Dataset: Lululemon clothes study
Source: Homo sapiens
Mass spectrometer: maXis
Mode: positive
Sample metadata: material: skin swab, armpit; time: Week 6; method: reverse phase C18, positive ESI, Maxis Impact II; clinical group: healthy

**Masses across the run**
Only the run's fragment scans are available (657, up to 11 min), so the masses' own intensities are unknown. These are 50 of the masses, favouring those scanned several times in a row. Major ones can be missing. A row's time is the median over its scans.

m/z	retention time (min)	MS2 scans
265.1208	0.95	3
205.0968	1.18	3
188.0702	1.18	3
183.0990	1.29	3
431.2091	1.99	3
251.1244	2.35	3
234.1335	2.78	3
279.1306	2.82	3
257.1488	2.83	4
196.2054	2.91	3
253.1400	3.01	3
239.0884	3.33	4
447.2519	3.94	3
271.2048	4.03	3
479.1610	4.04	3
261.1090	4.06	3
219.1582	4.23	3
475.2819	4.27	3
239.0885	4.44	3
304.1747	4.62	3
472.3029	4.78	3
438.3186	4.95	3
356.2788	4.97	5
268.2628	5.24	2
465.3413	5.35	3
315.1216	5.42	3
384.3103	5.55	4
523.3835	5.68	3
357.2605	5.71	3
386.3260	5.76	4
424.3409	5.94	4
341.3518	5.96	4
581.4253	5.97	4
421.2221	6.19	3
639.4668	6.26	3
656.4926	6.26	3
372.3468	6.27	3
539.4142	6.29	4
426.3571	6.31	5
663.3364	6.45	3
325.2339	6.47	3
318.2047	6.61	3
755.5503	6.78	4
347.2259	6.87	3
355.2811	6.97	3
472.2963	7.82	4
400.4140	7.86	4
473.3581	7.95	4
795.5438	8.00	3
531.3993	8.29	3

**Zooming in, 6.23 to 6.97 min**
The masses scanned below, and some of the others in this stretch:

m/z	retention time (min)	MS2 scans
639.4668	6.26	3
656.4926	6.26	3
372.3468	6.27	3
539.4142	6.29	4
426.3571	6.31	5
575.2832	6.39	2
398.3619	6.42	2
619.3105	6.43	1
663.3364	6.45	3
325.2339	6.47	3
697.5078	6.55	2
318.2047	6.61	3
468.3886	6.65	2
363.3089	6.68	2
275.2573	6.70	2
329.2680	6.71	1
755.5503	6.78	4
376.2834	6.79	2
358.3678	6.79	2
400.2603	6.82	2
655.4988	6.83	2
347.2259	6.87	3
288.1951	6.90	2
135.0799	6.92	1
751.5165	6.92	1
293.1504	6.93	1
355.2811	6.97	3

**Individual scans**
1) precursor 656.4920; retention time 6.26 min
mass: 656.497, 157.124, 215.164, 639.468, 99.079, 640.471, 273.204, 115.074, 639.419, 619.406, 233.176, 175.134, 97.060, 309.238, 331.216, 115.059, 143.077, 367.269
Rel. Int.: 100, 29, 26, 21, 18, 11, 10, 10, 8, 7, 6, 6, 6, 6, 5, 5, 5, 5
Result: Composition C33H70NO11+; not identified further. A better scan would help confirm this. Estimated probability 0.91.
Assigned peaks:
99.079 C6H11O+
115.074 C6H11O2+
157.124 C9H17O2+
175.134 C9H19O3+
215.164 C12H23O3+
233.176 C12H25O4+
273.204 C15H29O4+
367.269 C18H39O7+
639.468 C33H67O11+ (NH3 lost)
640.471 C32H66NO11+ (CH4 lost)
656.497 precursor

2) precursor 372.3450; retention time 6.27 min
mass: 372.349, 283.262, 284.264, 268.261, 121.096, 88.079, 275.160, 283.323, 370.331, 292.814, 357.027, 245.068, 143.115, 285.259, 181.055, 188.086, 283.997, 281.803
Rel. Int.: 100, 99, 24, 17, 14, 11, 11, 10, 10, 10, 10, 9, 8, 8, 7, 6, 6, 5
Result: Tentative composition C22H46NO3+. A better scan would help confirm this. Estimated probability 0.79.
Assigned peaks:
268.261 C17H34NO+
283.262 C18H35O2+ (C4H11NO lost)
372.349 precursor

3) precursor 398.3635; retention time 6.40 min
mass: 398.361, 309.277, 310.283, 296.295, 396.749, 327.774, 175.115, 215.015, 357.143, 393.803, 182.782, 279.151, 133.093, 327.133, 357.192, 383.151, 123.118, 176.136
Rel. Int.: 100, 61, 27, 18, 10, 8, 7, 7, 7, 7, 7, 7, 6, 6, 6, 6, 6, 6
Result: Tentative composition C24H48NO3+.

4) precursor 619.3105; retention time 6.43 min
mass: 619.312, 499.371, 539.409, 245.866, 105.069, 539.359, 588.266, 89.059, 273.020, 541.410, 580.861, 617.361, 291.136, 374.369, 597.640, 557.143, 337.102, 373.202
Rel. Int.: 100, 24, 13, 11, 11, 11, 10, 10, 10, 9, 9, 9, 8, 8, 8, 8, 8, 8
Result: Precursor loses CH5N to 588.266, SO3 to 539.359. By mass alone: 89.059 C4H9O2+. Often a marker: 89.059 (polyethylene glycol unit); isomers are possible.

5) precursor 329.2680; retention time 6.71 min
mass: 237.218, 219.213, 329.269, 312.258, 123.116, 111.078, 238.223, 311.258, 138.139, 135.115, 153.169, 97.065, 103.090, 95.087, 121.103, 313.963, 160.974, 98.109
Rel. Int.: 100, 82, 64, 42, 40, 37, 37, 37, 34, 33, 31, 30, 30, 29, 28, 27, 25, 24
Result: Composition C19H37O4+; not identified further. Much of the strong signal is not assigned to this ion.

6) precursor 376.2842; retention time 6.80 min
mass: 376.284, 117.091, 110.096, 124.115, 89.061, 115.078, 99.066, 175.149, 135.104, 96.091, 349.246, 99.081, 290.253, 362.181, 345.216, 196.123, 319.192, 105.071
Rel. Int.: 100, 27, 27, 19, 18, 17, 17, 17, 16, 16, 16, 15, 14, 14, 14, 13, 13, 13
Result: Tentative composition C23H38NO3+.

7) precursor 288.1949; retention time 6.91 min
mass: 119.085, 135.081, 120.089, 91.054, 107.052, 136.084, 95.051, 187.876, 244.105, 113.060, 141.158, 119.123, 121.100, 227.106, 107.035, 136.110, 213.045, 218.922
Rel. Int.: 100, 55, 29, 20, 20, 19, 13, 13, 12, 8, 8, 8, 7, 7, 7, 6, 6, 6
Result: Ion C18H26NO2+, likely [M+NH4]+ of C18H22O2; structure open. Estimated probability 0.91. Likely class: Benzene and substituted derivatives. A better scan would help confirm this.
Assigned peaks:
91.054 C7H7+
113.060 C6H9O2+
119.085 C9H11+
121.100 C9H13+
135.081 C9H11O+

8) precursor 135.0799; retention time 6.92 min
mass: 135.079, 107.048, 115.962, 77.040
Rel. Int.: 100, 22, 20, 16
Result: Ion C9H11O+, likely [M+H]+ of C9H10O; structure open. Estimated probability 0.90.
Assigned peaks:
77.040 C6H5+ (C3H6O lost)
107.048 C7H7O+ (C2H4 lost)
135.079 precursor
Candidates for C9H10O [M+H]+, with the chance of each:
(6-ethylcyclohexa-2,4-dien-1-ylidene)methanone, CCC1C=CC=CC1=C=O, p=28%
Chromane, c1ccc2c(c1)CCCO2, p=10%
6-methylcyclohepta-1,3,5-triene-1-carbaldehyde, CC1=CC=CC=C(C=O)C1, p=8%
Allyl phenyl ether, C=CCOc1ccccc1, p=4%
other, p=50%

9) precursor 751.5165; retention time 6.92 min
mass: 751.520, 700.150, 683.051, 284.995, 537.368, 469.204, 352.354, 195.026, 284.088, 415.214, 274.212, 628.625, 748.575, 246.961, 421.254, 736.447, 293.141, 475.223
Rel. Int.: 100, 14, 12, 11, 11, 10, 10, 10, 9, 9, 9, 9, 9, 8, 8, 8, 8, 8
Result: Tentative composition C37H76NaO13+. Another ion of the same compound would help confirm this.

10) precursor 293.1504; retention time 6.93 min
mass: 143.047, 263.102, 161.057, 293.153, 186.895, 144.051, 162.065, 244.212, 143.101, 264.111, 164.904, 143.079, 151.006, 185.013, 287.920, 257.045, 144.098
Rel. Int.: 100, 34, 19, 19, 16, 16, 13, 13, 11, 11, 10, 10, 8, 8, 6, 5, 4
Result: Comes out with scan 7, and the two masses fit one molecule, C18H22O2, as [M+NH4]+ there and [M+Na]+ here. That would make the ion C18H22NaO2+.
Assigned peaks:
143.047 C8H8NaO+
161.057 C8H10NaO2+
263.102 C16H16NaO2+ (C2H6 lost)
293.153 precursor

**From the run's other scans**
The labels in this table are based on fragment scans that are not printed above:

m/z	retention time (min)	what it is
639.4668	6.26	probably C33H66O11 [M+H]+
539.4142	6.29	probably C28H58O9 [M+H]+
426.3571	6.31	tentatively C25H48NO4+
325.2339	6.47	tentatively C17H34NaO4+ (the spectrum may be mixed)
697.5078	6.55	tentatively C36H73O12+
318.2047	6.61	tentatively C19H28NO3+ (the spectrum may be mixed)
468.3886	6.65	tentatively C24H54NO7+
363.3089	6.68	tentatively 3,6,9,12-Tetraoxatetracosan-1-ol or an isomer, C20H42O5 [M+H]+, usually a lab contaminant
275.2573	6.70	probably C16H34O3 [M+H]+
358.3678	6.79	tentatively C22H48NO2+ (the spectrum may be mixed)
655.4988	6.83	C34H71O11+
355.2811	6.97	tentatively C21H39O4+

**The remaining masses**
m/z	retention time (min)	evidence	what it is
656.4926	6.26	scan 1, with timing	probably [M+NH4]+ of the molecule that gives 639.4668 (C33H66O11)
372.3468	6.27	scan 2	tentatively C22H46NO3+
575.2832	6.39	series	likely an ethoxylated polymer, in a series 44.026 Da apart in neutral mass
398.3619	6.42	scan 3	tentatively C24H48NO3+
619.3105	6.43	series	likely an ethoxylated polymer, in a series 44.026 Da apart in neutral mass
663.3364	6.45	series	likely an ethoxylated polymer, in a series 44.026 Da apart in neutral mass
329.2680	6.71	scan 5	probably C19H37O4+ (the spectrum may be mixed)
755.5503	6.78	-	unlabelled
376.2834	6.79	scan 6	tentatively C23H38NO3+
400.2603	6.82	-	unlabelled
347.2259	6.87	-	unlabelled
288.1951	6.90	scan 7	probably C18H22O2 [M+NH4]+
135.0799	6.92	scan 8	probably C9H10O [M+H]+
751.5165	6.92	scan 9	tentatively C37H76NaO13+
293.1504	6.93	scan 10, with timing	probably [M+Na]+ of the molecule that gives 288.1951 (C18H22O2)

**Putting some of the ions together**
- At 6.26 min, 2 masses probably come from one molecule, C33H66O11: 639.4668 [M+H]+ and 656.4926 [M+NH4]+.
- At 6.90 min, 2 masses probably come from one molecule, C18H22O2: 288.1951 [M+NH4]+ and 293.1504 [M+Na]+.